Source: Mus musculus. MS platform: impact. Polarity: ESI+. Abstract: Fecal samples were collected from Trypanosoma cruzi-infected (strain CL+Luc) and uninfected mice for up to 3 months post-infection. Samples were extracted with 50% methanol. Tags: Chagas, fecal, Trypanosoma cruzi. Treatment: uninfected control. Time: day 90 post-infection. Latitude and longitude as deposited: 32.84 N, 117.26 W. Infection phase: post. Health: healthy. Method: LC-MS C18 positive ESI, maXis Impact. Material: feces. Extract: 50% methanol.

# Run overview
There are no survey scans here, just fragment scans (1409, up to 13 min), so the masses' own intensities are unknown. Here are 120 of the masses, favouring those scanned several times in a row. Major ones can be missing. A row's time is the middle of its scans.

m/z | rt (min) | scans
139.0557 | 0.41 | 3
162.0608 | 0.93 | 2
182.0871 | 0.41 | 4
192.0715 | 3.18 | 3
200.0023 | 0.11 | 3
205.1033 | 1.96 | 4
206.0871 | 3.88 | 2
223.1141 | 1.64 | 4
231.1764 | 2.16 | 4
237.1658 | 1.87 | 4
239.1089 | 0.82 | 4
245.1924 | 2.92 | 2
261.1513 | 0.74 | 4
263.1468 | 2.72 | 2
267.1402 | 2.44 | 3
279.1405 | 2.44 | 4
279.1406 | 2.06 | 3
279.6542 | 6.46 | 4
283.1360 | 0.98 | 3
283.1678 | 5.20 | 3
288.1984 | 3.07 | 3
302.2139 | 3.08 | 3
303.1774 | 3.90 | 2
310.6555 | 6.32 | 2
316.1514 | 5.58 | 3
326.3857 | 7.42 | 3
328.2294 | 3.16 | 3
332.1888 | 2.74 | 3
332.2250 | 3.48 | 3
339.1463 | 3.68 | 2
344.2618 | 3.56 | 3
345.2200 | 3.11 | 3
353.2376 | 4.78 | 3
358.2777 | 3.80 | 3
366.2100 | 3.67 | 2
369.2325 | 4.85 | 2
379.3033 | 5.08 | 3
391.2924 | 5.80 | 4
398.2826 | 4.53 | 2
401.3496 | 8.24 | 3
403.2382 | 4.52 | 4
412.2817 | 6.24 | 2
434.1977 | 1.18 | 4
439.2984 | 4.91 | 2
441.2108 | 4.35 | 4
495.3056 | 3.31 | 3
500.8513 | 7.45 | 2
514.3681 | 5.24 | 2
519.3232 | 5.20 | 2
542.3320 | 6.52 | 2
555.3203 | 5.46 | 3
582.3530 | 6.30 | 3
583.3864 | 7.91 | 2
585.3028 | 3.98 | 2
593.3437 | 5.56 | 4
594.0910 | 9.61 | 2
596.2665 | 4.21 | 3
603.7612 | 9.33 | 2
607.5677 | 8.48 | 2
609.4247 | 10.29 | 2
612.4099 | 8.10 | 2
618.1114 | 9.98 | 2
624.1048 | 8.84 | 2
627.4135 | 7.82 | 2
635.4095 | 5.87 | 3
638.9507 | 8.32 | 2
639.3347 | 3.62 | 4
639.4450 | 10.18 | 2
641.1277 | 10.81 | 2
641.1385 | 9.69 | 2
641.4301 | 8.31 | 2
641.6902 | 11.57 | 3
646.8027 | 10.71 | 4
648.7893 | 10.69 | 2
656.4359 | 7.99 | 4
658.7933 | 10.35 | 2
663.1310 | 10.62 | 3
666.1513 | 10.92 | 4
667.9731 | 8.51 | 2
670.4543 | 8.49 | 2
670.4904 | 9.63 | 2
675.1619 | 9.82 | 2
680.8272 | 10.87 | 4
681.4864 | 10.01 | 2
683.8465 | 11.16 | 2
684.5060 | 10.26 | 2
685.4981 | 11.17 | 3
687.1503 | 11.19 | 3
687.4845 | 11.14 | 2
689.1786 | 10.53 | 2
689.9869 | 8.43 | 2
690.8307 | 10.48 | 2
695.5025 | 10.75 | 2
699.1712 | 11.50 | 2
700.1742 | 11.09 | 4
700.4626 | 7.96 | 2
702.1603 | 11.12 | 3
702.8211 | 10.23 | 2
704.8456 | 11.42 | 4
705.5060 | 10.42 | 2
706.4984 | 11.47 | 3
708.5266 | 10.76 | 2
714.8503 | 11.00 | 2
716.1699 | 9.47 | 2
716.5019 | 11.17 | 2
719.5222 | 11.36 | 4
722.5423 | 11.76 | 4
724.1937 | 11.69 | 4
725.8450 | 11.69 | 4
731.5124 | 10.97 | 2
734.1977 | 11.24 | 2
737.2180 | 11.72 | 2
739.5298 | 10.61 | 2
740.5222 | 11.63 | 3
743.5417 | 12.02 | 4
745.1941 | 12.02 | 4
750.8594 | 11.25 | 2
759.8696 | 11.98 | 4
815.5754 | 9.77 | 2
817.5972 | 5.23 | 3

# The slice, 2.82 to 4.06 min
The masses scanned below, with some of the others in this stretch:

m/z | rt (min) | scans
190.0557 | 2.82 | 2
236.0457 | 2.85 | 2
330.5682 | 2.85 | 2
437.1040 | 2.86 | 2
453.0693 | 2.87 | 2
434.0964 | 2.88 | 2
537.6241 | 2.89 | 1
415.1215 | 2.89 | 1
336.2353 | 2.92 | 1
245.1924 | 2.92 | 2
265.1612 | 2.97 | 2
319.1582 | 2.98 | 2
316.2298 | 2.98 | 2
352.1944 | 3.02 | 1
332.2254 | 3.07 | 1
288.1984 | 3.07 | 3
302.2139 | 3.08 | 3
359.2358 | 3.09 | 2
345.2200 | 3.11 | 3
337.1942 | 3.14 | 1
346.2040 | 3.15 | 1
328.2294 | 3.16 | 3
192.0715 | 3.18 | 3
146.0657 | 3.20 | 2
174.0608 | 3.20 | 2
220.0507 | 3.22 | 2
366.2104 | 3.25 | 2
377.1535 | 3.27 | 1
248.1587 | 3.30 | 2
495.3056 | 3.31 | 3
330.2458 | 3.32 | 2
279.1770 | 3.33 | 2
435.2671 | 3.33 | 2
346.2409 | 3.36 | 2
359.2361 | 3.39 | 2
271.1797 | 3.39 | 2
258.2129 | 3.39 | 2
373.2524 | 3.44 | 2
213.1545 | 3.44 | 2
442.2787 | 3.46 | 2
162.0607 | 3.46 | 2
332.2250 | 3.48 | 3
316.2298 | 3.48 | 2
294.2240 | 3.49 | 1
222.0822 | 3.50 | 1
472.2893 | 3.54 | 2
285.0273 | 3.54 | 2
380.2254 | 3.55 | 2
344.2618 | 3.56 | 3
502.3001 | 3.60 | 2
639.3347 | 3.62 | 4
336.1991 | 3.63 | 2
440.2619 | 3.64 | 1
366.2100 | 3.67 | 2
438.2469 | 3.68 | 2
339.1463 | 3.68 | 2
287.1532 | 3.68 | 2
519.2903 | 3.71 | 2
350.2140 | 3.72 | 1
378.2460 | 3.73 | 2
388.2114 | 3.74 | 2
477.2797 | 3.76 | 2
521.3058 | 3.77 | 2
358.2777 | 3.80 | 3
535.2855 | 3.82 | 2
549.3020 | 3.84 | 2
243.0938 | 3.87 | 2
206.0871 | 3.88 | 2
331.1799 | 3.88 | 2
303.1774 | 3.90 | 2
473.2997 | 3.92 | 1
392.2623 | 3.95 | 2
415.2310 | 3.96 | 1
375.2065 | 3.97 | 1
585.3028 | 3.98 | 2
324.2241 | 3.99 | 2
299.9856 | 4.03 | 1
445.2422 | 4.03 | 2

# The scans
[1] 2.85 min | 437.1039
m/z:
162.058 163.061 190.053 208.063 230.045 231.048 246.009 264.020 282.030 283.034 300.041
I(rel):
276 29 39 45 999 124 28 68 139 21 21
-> Ranked ion formulas (unconfirmed): C19H21N2O8S+, score 0.13.

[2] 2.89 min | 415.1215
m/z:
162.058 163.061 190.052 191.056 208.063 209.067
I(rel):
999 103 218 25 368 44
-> Ranked ion formulas (unconfirmed): C14H27N2O8S2+, score 0.08.

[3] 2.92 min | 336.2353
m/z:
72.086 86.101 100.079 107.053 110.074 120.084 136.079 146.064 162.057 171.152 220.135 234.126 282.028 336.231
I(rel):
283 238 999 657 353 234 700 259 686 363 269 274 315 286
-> Unassigned.

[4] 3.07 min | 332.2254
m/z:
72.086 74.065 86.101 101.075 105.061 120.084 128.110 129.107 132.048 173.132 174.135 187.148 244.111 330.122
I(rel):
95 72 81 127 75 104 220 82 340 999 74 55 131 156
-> Best ion formula, uncertain: C20H30NO3+. This spectrum alone may not be enough to confirm it.

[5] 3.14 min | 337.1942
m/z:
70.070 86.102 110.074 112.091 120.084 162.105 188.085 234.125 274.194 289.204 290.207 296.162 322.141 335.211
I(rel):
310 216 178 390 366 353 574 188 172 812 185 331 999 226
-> Likely calcium adduct ion: CaC14H35NO3S+.

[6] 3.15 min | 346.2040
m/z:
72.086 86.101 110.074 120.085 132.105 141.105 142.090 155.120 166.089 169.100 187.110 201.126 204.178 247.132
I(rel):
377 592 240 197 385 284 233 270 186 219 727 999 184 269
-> No annotation.

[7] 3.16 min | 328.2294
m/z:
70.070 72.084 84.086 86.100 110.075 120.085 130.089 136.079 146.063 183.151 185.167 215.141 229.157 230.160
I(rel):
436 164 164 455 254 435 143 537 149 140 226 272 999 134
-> Best ion formula, uncertain: C21H30NO2+. This spectrum alone may not be enough to confirm it. Much of the strong signal is not assigned to this ion.

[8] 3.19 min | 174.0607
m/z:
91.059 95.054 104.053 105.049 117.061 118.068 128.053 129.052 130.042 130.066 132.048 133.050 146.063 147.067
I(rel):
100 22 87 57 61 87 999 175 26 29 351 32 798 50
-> Ranked ion formulas (unconfirmed): C7H12NO2S+, score 0.65. Assuming C7H12NO2S+: assigned product ions: 146.063 C6H12NOS+, 132.048 C5H10NOS+, 128.053 C6H10NS+, 118.068 C5H12NS+, 104.053 C4H10NS+, 91.059 C4H11S+.

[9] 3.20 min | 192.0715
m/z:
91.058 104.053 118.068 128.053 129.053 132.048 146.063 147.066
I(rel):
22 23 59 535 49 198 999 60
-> Best ion formula, uncertain: C7H14NO3S+. A better scan would help confirm this.
Peak formulas, by exact mass:
118.068 C5H12NS+ (loss of C2H2O3)
128.053 C6H10NS+ (loss of CH2O2 + H2O)
132.048 C5H10NOS+ (loss of C2H4O2)
146.063 C6H12NOS+ (loss of CH2O2)
Structure candidates for C7H13NO3S [M+H]+, most likely first:
N-acetyl-dl-methionine, CSCCC(NC(C)=O)C(=O)O: 33%
CC(=O)CNC(CCS)C(=O)O: 3%
not listed: 64%

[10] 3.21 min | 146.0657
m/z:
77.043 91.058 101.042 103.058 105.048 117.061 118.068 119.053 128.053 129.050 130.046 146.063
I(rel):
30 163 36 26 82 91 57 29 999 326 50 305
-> Likely formula C6H11NOS ([M+H]+, ion C6H12NOS+).
Peak formulas, by exact mass:
91.058 C4H11S+ (loss of C2HNO)
118.068 C5H12NS+ (loss of CO)
128.053 C6H10NS+ (loss of H2O)
146.063 precursor

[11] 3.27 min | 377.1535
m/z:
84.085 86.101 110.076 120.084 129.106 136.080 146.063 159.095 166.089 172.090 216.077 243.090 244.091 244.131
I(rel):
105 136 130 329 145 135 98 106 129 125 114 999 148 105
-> Ranked ion formulas (unconfirmed): C19H25N2O4S+, score 0.11.

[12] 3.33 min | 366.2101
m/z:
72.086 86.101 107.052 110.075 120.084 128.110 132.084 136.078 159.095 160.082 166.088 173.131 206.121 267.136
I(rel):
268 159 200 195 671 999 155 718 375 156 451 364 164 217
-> No annotation.

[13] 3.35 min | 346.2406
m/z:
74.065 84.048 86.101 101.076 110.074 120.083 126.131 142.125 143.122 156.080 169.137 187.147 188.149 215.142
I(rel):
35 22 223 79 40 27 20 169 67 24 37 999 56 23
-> Best ion formula, uncertain: C21H32NO3+. A better scan would help confirm this.

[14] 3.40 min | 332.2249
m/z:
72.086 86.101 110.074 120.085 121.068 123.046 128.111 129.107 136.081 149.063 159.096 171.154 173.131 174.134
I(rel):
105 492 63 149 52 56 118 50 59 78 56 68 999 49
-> Best ion formula, uncertain: C20H30NO3+. This spectrum alone may not be enough to confirm it.

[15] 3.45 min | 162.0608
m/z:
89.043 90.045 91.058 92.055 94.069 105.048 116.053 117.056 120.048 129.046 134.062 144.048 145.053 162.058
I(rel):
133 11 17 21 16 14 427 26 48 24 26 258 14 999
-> Likely formula C6H11NO2S ([M+H]+, ion C6H12NO2S+).
Peak formulas, by exact mass:
89.043 C4H9S+ (loss of C2H3NO2)
91.058 C4H11S+ (loss of C2HNO2)
92.055 C3H10NS+ (loss of C3H2O2)
116.053 C5H10NS+ (loss of CH2O2)
120.048 C4H10NOS+ (loss of C2H2O)
144.048 C6H10NOS+ (loss of H2O)
162.058 precursor

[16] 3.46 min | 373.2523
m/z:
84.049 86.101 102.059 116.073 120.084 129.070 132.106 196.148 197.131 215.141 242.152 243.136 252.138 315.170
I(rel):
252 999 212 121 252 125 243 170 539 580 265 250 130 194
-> Unknown.

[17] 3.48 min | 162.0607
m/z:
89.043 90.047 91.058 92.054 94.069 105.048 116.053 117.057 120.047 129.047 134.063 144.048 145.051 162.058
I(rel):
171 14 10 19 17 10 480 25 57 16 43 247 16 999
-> Likely formula C6H11NO2S ([M+H]+, ion C6H12NO2S+).
Peak formulas, by exact mass:
89.043 C4H9S+ (loss of C2H3NO2)
92.054 C3H10NS+ (loss of C3H2O2)
116.053 C5H10NS+ (loss of CH2O2)
120.047 C4H10NOS+ (loss of C2H2O)
134.063 C5H12NOS+ (loss of CO)
144.048 C6H10NOS+ (loss of H2O)
162.058 precursor

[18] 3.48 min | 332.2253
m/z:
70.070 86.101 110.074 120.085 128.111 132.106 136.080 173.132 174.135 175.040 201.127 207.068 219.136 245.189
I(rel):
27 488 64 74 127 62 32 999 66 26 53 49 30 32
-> Best ion formula, uncertain: C20H30NO3+. This spectrum alone may not be enough to confirm it.

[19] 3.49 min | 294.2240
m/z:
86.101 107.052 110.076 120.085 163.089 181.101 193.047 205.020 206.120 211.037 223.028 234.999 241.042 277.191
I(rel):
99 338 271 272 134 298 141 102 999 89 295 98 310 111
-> No annotation.

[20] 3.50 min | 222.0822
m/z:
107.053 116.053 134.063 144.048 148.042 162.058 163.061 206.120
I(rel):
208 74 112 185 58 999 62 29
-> Ranked ion formulas (unconfirmed): C8H16NO4S+, score 0.39.

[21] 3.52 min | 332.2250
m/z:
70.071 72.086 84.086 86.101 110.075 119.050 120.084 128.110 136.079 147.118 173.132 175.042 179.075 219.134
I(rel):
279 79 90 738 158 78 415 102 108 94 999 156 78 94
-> Best ion formula, uncertain: C20H30NO3+. This spectrum alone may not be enough to confirm it. Much of the strong signal is not assigned to this ion.

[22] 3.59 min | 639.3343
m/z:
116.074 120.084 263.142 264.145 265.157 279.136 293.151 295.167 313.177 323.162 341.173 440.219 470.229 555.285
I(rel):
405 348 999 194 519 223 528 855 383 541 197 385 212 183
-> Best ion formula, uncertain: C30H47N4O11+.
Peak formulas, by exact mass:
263.142 C14H19N2O3+
265.157 C14H21N2O3+
279.136 C14H19N2O4+
293.151 C15H21N2O4+
295.167 C15H23N2O4+
313.177 C15H25N2O5+
323.162 C16H23N2O5+
341.173 C16H25N2O6+
Structure candidates for C30H46N4O11 [M+H]+, most likely first:
CC(C)CC(NC(=O)C(NCC(=O)C(O)C(O)C(O)CO)C(C)O)C(=O)NC(Cc1ccccc1)C(=O)N1CCCC1C(=O)O (in silico): 14%
not listed: 86%

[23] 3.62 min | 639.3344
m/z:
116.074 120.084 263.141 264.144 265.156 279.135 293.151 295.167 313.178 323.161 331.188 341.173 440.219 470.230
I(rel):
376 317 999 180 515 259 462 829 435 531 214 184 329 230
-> Best ion formula, uncertain: C30H47N4O11+.
Peak formulas, by exact mass:
263.141 C14H19N2O3+
265.156 C14H21N2O3+
279.135 C14H19N2O4+
293.151 C15H21N2O4+
295.167 C15H23N2O4+
313.178 C15H25N2O5+
331.188 C15H27N2O6+
341.173 C16H25N2O6+
Structure candidates for C30H46N4O11 [M+H]+, most likely first:
CC(C)CC(NC(=O)C(NCC(=O)C(O)C(O)C(O)CO)C(C)O)C(=O)NC(Cc1ccccc1)C(=O)N1CCCC1C(=O)O (in silico): 14%
not listed: 86%

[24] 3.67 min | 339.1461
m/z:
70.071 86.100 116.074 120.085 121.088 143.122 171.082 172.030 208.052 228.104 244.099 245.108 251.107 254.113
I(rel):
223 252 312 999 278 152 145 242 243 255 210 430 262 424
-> Not annotated.

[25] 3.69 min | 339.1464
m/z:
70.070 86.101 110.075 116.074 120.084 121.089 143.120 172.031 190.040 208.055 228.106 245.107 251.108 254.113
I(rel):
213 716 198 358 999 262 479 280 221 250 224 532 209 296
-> Not annotated.

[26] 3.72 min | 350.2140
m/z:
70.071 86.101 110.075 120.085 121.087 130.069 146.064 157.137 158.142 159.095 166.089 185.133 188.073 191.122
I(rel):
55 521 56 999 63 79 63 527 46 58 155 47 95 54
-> Best ion formula, uncertain: C20H32NO2S+. A better scan would help confirm this.
Peak formulas, by exact mass:
120.085 C5H14NS+
130.069 C6H12NS+
146.064 C6H12NOS+
166.089 C9H12NO2+ (loss of C11H20S)
185.133 C14H17+ (loss of C6H15NO2S)
188.073 C11H10NO2+

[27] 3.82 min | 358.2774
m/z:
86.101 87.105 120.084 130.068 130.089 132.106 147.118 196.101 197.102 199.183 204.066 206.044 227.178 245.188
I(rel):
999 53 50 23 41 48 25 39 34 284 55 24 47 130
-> Best ion formula, uncertain: C20H40NO2S+. This spectrum alone may not be enough to confirm it. Much of the strong signal is not assigned to this ion.

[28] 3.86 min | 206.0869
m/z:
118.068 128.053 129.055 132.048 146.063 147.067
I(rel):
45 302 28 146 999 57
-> Ranked ion formulas (unconfirmed): C8H16NO3S+, score 0.65. Assuming C8H16NO3S+: peaks explained: 146.063 C6H12NOS+, 132.048 C5H10NOS+, 128.053 C6H10NS+, 118.068 C5H12NS+.

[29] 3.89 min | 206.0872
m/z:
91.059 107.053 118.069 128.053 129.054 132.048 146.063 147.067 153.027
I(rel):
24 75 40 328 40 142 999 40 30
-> Ranked ion formulas (unconfirmed): C8H16NO3S+, score 0.56. Assuming C8H16NO3S+: fragment formulas: 146.063 C6H12NOS+, 132.048 C5H10NOS+, 128.053 C6H10NS+, 118.069 C5H12NS+, 107.053 C4H11OS+.

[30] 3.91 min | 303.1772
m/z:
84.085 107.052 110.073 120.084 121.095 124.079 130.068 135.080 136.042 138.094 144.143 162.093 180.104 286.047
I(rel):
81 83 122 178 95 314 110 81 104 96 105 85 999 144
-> No annotation.

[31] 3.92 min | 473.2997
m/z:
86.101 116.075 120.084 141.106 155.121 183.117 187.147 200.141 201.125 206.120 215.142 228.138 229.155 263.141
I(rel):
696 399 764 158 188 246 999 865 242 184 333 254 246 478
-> Likely formula C22H40N4O7 ([M+H]+, ion C22H41N4O7+). A better scan would help confirm this.
Peak formulas, by exact mass:
183.117 C14H15+
187.147 C9H19N2O2+
200.141 C9H18N3O2+
201.125 C9H17N2O3+
206.120 C12H16NO2+
215.142 C10H19N2O3+
229.155 C11H21N2O3+

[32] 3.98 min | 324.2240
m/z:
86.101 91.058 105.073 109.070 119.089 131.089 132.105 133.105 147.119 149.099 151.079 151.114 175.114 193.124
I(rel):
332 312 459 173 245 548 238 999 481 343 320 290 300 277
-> No annotation.

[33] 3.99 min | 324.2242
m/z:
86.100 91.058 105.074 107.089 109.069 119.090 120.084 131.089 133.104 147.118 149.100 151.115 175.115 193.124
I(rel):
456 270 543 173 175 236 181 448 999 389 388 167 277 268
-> Unknown.

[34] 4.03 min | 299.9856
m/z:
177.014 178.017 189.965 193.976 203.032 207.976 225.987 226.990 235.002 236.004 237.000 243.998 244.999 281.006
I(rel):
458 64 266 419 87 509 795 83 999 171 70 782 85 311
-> Likely metal adduct ion.

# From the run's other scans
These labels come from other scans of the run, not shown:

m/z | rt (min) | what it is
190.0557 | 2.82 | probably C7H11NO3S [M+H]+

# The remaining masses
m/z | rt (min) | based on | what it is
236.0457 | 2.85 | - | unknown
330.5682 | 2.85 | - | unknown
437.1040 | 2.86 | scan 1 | unknown
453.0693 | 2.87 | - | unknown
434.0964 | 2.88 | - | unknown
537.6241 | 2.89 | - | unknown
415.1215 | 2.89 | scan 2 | unknown
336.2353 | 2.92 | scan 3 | unknown
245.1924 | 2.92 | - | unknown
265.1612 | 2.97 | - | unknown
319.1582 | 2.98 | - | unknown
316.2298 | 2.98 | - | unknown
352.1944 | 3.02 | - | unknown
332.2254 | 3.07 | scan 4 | tentatively C20H30NO3+
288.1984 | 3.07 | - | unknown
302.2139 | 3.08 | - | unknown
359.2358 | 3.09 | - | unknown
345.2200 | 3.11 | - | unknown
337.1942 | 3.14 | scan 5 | probably a calcium adduct ion
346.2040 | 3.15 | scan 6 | unknown
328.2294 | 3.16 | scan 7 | tentatively C21H30NO2+ (the spectrum may be mixed)
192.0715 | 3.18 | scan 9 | tentatively C7H14NO3S+
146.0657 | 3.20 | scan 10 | probably C6H11NOS [M+H]+
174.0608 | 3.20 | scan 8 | unknown
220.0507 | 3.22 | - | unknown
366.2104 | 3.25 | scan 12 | unknown
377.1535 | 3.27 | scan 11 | unknown
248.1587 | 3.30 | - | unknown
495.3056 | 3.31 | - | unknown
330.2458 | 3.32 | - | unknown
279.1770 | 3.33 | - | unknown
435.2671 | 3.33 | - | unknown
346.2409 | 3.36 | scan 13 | tentatively C21H32NO3+
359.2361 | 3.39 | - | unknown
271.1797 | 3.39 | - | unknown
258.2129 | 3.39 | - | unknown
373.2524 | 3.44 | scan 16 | unknown
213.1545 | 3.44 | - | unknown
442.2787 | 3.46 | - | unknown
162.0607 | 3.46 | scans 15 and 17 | probably C6H11NO2S [M+H]+
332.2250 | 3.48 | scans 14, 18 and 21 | tentatively C20H30NO3+
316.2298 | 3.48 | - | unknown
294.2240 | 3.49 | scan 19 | unknown
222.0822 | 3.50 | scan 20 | unknown
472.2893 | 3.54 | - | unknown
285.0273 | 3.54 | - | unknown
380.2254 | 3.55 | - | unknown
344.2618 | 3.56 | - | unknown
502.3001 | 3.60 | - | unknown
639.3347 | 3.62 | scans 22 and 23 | tentatively C30H47N4O11+
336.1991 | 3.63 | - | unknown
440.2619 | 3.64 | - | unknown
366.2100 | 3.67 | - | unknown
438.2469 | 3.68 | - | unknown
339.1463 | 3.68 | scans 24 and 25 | unknown
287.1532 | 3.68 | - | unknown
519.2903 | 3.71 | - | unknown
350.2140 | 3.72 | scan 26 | tentatively C20H32NO2S+
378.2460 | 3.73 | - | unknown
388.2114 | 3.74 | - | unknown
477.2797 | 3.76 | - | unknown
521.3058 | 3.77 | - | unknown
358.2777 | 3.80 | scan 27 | tentatively C20H40NO2S+ (the spectrum may be mixed)
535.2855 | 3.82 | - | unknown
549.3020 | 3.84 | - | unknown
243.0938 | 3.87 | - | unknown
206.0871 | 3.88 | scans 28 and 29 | unknown
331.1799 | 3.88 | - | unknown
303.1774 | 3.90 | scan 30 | unknown
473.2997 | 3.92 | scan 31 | probably C22H40N4O7 [M+H]+
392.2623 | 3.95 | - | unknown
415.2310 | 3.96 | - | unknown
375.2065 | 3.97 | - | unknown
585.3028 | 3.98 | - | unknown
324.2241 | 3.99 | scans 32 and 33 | unknown
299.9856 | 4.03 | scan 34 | probably a metal adduct ion
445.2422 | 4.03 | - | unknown